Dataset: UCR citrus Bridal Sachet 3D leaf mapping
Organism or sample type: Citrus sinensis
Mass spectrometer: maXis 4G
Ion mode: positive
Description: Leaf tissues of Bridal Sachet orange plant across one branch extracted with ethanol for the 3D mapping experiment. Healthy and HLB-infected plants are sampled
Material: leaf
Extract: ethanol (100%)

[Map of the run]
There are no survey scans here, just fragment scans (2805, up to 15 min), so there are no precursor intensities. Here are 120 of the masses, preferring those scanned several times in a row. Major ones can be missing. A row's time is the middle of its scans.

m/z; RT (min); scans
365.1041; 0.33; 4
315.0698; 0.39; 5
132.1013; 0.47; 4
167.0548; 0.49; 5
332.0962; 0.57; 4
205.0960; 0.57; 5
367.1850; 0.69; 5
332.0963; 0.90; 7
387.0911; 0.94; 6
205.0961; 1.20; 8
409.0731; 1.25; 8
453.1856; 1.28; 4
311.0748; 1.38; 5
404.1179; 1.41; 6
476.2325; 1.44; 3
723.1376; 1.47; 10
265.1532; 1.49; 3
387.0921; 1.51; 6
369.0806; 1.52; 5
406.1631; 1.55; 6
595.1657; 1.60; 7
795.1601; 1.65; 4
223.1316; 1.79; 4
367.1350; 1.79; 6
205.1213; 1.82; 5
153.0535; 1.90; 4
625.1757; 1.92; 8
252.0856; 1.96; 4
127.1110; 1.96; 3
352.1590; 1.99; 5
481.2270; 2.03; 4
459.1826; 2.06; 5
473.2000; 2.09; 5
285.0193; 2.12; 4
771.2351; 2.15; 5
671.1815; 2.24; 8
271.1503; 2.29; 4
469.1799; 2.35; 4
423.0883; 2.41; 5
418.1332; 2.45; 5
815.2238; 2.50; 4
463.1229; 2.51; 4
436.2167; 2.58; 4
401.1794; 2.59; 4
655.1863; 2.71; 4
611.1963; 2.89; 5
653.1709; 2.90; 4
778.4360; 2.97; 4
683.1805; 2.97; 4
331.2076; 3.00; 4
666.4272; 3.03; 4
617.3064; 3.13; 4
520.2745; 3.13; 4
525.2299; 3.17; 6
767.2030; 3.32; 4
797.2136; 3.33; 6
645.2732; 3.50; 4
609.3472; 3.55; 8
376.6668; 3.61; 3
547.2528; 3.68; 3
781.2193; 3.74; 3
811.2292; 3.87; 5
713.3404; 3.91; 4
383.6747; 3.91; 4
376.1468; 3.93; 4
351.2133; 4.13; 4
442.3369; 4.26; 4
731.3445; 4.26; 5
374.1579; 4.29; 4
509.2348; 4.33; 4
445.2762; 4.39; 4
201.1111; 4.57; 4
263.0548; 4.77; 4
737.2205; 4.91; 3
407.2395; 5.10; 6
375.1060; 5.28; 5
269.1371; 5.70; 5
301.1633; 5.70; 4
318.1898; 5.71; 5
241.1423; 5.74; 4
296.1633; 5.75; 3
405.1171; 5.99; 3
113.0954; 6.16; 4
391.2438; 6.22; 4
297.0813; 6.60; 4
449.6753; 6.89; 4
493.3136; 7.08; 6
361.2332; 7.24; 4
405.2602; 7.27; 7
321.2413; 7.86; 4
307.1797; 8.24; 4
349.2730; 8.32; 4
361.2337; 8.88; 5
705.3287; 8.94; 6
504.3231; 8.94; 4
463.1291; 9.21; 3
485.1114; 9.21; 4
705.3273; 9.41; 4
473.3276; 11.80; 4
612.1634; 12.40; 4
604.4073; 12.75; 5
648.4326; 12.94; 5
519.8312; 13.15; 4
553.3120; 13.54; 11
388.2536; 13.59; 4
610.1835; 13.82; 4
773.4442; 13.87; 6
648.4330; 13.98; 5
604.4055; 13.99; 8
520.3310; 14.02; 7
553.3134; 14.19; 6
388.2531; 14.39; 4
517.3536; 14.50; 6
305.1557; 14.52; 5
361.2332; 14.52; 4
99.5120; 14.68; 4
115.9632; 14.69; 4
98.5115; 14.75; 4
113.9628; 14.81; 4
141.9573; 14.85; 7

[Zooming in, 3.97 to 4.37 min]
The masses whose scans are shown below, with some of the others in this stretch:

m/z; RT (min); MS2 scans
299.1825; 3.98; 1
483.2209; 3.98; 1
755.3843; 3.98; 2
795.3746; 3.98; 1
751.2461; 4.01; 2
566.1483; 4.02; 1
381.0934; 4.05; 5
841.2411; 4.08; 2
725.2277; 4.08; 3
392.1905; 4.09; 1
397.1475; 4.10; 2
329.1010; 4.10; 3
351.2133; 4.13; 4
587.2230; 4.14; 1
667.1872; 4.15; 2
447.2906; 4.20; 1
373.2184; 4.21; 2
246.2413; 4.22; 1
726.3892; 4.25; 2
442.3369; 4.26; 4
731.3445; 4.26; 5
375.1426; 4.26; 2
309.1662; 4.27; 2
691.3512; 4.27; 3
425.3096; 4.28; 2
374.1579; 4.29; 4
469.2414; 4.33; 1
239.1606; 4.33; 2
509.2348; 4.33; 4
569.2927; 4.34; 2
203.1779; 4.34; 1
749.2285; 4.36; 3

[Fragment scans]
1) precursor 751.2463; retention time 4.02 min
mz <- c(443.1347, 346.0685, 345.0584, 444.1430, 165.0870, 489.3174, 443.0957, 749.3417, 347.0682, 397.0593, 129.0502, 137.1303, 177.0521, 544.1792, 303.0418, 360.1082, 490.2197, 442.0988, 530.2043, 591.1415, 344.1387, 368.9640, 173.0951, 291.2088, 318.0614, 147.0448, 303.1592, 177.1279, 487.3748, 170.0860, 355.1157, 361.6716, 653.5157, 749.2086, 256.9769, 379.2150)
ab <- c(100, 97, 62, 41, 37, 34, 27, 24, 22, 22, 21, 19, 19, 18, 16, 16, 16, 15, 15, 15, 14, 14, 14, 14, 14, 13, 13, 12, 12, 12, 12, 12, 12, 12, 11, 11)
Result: Ion formula probably C33H44NaO18+. This scan alone may not settle the call.
Assigned peaks: 129.0502 = C4H10NaO3+; 165.0870 = C8H14NaO2+; 173.0951 = C12H13O+; 177.0521 = C8H10NaO3+; 177.1279 = C12H17O+; 303.1592 = C18H23O4+

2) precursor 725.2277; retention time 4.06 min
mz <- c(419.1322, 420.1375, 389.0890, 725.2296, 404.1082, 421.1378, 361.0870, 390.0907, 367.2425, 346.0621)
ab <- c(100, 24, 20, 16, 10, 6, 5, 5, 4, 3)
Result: [M+H]+ of C33H40O18; a weak lead is Natsudaidain 3-(4-O-3-hydroxy-3-methylglutaroylglucoside), COc1ccc(-c2oc3c(OC)c(OC)c(OC)c(OC)c3c(=O)c2OC2OC(CO)C(OC(=O)CC(C)(O)CC(=O)O)C(O)C2O)cc1OC or something close to it.
Structure candidates for C33H40O18 [M+H]+, most likely first: Natsudaidain 3-(4-O-3-hydroxy-3-methylglutaroylglucoside), COc1ccc(-c2oc3c(OC)c(OC)c(OC)c(OC)c3c(=O)c2OC2OC(CO)C(OC(=O)CC(C)(O)CC(=O)O)C(O)C2O)cc1OC (0.43); COc1ccc(-c2oc3c(OC)c(OC)c(OC)c(OC)c3c(=O)c2OC2OC(COC(=O)CC(C)(O)CC(=O)O)C(O)C(O)C2O)cc1OC (0.36); something else (0.21)
Assigned peaks: 361.0870 = C18H17O8+; 389.0890 = C12H21O14+; 419.1322 = C21H23O9+; 725.2296 = C33H41O18+ (precursor)

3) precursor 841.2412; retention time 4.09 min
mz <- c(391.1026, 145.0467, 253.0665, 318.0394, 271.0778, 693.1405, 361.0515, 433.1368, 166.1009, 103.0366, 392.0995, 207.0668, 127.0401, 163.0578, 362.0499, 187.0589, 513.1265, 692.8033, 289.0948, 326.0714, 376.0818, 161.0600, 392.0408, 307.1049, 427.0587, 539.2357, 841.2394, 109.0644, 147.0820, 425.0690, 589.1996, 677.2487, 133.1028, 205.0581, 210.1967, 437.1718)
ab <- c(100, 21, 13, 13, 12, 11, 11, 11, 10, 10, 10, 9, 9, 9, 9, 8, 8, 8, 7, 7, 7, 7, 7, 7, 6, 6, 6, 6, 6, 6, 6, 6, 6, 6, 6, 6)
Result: Ion formula probably C37H45O22+. This scan alone may not settle the call.
Assigned peaks: 109.0644 = C7H9O+; 161.0600 = C10H9O2+; 187.0589 = C8H11O5+; 271.0778 = C12H15O7+; 361.0515 = C17H13O9+; 391.1026 = C19H19O9+; 425.0690 = C18H17O12+; 437.1718 = C29H25O4+; 513.1265 = C15H29O19+; 539.2357 = C34H35O6+; 693.1405 = C34H29O16+; 841.2394 = C37H45O22+ (precursor)

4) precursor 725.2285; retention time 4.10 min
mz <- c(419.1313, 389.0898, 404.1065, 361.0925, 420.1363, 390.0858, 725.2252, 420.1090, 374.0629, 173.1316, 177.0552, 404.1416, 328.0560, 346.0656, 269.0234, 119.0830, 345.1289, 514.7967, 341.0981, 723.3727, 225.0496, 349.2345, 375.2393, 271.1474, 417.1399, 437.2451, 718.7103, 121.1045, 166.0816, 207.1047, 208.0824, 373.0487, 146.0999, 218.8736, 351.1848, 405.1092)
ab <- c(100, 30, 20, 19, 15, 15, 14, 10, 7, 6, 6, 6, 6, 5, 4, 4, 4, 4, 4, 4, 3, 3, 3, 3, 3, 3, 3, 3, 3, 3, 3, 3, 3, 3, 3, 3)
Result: [M+H]+ of C33H40O18; a weak lead is Natsudaidain 3-(4-O-3-hydroxy-3-methylglutaroylglucoside), COc1ccc(-c2oc3c(OC)c(OC)c(OC)c(OC)c3c(=O)c2OC2OC(CO)C(OC(=O)CC(C)(O)CC(=O)O)C(O)C2O)cc1OC or something close to it. Class: Flavonoids.
Structure candidates for C33H40O18 [M+H]+, most likely first: Natsudaidain 3-(4-O-3-hydroxy-3-methylglutaroylglucoside), COc1ccc(-c2oc3c(OC)c(OC)c(OC)c(OC)c3c(=O)c2OC2OC(CO)C(OC(=O)CC(C)(O)CC(=O)O)C(O)C2O)cc1OC (0.43); COc1ccc(-c2oc3c(OC)c(OC)c(OC)c(OC)c3c(=O)c2OC2OC(COC(=O)CC(C)(O)CC(=O)O)C(O)C(O)C2O)cc1OC (0.36); something else (0.21)
Assigned peaks: 173.1316 = C13H17+; 361.0925 = C18H17O8+; 389.0898 = C12H21O14+; 419.1313 = C21H23O9+; 725.2252 = C33H41O18+ (precursor)

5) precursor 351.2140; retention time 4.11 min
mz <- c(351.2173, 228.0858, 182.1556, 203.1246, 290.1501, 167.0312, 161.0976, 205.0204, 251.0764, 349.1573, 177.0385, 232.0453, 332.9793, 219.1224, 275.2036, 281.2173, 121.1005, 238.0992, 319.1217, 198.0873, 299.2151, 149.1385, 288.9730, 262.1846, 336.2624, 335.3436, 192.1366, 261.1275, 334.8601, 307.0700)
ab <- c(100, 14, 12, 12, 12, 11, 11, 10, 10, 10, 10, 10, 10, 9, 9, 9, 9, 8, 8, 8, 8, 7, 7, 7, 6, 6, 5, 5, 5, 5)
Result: Ion formula probably C20H31O5+. This scan alone may not settle the call.

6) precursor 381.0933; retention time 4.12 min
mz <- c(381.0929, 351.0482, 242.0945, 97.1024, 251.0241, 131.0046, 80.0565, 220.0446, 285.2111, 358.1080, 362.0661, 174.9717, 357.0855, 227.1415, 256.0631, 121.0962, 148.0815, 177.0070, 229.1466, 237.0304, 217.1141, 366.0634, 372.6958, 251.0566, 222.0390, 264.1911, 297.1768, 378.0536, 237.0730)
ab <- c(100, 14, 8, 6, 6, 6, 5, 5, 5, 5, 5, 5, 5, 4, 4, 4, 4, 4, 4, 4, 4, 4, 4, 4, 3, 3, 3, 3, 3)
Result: Ion formula probably C19H18NaO7+. This scan alone may not settle the call.

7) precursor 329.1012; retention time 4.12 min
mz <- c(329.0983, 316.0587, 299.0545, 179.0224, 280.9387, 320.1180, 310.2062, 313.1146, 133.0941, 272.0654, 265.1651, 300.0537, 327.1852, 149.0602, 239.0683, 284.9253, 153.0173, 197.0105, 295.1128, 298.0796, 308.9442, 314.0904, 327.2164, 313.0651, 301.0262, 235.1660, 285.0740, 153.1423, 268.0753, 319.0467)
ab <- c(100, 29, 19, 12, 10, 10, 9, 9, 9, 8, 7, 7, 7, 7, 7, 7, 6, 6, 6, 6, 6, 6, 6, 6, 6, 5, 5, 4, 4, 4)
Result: Ion formula probably C18H17O6+.

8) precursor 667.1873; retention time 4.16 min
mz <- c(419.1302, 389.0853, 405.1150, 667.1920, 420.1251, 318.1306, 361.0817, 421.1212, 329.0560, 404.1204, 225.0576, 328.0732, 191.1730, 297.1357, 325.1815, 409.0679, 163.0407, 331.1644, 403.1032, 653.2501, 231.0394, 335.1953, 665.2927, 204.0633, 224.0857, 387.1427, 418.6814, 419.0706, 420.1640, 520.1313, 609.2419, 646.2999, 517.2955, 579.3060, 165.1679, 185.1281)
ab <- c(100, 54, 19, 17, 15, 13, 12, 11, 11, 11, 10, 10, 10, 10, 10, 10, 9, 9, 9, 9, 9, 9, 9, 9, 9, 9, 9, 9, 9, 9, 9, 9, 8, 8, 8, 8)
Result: Ion formula probably C30H35O17+. This scan alone may not settle the call.
Assigned peaks: 225.0576 = C7H13O8+; 361.0817 = C25H13O3+; 387.1427 = C21H23O7+; 389.0853 = C19H17O9+; 405.1150 = C20H21O9+; 419.1302 = C21H23O9+

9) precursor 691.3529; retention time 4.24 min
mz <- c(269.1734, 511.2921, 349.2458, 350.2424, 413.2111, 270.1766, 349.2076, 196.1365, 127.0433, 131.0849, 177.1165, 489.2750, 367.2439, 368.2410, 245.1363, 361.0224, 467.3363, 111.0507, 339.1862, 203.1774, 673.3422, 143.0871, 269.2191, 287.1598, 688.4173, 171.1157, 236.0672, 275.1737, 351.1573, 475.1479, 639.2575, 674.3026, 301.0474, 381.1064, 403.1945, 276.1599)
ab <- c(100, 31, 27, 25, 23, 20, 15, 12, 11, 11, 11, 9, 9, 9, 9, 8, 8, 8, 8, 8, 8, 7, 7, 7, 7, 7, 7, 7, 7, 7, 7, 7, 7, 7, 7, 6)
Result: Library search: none. Formula: undetermined. Mass differences fit C6H12O6 to 511.2921. Small ions: 171.1157 C13H15+, 131.0849 C10H11+.

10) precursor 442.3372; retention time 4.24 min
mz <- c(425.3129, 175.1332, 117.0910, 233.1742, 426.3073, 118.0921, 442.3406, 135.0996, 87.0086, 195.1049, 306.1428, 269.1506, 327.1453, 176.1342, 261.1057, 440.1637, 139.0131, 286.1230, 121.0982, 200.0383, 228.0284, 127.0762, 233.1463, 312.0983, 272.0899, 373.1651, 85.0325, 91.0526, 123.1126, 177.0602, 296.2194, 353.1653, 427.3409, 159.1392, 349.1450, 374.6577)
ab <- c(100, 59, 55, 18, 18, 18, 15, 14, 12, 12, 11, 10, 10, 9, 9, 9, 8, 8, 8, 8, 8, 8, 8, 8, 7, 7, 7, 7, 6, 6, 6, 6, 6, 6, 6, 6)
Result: Ion formula probably C21H48NO8+.

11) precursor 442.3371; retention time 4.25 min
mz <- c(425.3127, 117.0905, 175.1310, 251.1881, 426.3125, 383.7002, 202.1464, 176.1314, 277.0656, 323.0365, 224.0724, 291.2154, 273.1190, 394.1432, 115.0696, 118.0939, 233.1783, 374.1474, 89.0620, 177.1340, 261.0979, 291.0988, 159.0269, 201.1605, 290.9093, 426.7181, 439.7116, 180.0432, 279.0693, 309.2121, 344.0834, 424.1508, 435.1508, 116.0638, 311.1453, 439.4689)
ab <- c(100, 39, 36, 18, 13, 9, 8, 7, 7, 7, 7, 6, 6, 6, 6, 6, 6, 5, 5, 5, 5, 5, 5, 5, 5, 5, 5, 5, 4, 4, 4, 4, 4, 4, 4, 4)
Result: Ion formula probably C21H48NO8+. This ion alone may not settle the call.

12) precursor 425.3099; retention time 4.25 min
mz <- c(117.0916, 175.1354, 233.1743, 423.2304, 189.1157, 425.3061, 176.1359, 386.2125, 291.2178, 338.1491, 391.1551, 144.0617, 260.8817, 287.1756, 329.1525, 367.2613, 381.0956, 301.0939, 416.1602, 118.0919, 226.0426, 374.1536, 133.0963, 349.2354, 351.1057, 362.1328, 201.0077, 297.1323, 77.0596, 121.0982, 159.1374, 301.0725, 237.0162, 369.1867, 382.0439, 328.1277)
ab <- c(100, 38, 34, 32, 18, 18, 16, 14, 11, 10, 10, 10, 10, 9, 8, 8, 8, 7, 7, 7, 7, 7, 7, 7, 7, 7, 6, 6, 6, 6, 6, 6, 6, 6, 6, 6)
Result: Tentatively PPG (7), CC(O)COC(C)COC(C)COC(C)COC(C)COC(C)COC(C)CO (C21H44O8, [M+H]+).

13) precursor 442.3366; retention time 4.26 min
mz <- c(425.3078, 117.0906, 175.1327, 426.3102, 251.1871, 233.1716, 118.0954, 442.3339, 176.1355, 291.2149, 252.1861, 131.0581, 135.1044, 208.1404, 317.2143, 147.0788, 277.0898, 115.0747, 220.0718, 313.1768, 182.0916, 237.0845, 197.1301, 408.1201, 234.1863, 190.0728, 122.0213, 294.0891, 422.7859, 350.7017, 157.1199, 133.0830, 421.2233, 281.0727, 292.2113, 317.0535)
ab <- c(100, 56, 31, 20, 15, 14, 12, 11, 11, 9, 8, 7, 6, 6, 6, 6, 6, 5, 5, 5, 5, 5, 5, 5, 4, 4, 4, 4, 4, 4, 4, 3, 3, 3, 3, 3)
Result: Comes out with scan 12, and together they fit one molecule, C21H44O8, as [M+H]+ there and [M+NH4]+ here. [M+NH4]+ of C21H44O8; a weak lead is PPG (7), CC(O)COC(C)COC(C)COC(C)COC(C)COC(C)COC(C)CO or something close to it.
Structure candidates for C21H44O8 [M+NH4]+, most likely first: PPG (7), CC(O)COC(C)COC(C)COC(C)COC(C)COC(C)COC(C)CO (0.22); OCCCOCCCOCCCOCCCOCCCOCCCOCCCO (0.10); CC(O)COCC(C)OCC(C)OCC(C)OCC(C)OCC(C)OCC(C)O (0.05); something else (0.63)
Assigned peaks: 115.0747 = C6H11O2+; 117.0906 = C6H13O2+; 147.0788 = C10H11O+; 175.1327 = C9H19O3+; 197.1301 = C15H17+; 233.1716 = C12H25O4+; 425.3078 = C21H45O8+ loss of NH3; 442.3339 = C21H48NO8+ (precursor)

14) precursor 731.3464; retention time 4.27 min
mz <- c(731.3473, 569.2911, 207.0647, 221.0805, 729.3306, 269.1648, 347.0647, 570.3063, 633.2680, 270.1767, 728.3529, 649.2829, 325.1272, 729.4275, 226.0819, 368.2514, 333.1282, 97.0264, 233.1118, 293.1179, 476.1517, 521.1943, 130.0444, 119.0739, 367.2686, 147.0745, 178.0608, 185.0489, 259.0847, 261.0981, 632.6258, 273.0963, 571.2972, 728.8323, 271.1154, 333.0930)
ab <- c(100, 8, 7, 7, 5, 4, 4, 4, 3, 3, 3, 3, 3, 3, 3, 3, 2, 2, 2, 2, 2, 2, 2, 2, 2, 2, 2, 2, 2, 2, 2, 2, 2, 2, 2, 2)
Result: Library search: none. Formula: undetermined. Mass differences fit C6H10O5 to 569.2911. Small ions: 147.0745 C5H11N2O3+.

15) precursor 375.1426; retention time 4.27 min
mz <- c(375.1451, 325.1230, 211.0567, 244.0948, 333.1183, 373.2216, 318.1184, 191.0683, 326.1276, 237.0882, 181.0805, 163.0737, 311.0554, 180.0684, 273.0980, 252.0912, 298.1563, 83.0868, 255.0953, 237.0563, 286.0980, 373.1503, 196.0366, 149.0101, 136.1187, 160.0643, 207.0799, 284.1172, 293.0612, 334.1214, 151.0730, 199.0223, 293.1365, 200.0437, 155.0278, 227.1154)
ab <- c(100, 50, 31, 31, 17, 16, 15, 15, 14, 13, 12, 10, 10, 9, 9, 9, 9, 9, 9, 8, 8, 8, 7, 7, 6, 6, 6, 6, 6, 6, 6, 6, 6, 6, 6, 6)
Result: Likely formula C20H22O7 ([M+H]+, ion C20H23O7+).

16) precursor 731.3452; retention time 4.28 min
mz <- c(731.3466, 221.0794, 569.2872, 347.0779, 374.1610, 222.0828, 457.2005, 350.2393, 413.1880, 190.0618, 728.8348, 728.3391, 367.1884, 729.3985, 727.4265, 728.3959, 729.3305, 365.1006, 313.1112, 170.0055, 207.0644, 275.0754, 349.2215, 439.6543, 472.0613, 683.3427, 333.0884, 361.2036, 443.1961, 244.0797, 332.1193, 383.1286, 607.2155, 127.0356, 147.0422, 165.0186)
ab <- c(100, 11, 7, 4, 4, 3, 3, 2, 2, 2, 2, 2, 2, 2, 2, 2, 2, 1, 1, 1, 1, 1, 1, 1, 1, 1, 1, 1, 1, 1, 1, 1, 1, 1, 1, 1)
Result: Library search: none. Formula: undetermined. Mass differences fit CH4S to 683.3427, C6H10O5 to 569.2872.

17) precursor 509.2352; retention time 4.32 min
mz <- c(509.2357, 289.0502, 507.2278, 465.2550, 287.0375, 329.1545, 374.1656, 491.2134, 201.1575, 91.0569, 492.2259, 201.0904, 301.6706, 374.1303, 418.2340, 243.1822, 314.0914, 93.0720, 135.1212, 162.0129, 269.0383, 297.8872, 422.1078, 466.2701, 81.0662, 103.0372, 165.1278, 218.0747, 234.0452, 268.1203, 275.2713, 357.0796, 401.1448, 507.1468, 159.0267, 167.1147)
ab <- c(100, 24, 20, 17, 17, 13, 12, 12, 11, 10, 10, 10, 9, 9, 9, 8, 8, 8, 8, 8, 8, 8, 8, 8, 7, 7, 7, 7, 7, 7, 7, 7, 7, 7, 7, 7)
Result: Ion formula probably C24H38NaO10+.

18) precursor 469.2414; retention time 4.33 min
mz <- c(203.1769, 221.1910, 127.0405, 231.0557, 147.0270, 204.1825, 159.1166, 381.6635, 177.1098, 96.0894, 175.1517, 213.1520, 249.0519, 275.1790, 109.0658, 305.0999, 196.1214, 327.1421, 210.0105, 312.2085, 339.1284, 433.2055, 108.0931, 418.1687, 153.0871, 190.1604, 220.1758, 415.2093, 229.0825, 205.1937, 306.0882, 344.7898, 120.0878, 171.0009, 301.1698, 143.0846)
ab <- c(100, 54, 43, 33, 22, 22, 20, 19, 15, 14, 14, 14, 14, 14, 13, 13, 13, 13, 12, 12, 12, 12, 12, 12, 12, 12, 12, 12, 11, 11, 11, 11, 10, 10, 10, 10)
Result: Ion formula probably C24H37O9+. Much of the strong signal is not assigned to this ion.

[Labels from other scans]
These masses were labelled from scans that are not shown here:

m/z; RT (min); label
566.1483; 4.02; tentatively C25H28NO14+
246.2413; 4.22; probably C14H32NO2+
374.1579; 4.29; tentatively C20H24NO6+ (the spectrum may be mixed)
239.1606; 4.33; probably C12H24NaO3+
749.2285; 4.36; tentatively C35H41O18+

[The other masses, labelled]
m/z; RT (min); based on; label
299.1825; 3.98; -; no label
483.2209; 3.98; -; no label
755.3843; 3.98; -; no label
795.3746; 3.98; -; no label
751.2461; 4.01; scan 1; tentatively C33H44NaO18+
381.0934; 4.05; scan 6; tentatively C19H18NaO7+
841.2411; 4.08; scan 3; tentatively C37H45O22+
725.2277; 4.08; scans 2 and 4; tentatively Natsudaidain 3-(4-O-3-hydroxy-3-methylglutaroylglucoside) or an isomer, C33H40O18 [M+H]+
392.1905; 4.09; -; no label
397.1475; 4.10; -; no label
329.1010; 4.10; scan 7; tentatively C18H17O6+
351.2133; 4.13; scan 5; tentatively C20H31O5+
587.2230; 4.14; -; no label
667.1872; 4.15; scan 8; tentatively C30H35O17+
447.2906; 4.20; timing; probably [M+Na]+ of the molecule that gives 425.3096 (tentatively PPG (7)), usually a lab contaminant
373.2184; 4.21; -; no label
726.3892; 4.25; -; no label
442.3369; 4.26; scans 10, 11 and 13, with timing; probably [M+NH4]+ of the molecule that gives 425.3096 (tentatively PPG (7)), usually a lab contaminant
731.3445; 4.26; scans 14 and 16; no label
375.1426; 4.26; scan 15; probably C20H22O7 [M+H]+
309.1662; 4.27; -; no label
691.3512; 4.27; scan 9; no label
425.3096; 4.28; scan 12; tentatively PPG (7), C21H44O8 [M+H]+, usually a lab contaminant
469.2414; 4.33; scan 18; tentatively C24H37O9+ (the spectrum may be mixed)
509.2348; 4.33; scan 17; tentatively C24H38NaO10+
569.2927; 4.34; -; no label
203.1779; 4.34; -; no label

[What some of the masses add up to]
- At 4.28 min, 3 masses probably come from one molecule, tentatively PPG (7) (C21H44O8), usually a lab contaminant: 425.3096 [M+H]+, 447.2906 [M+Na]+ and 442.3369 [M+NH4]+.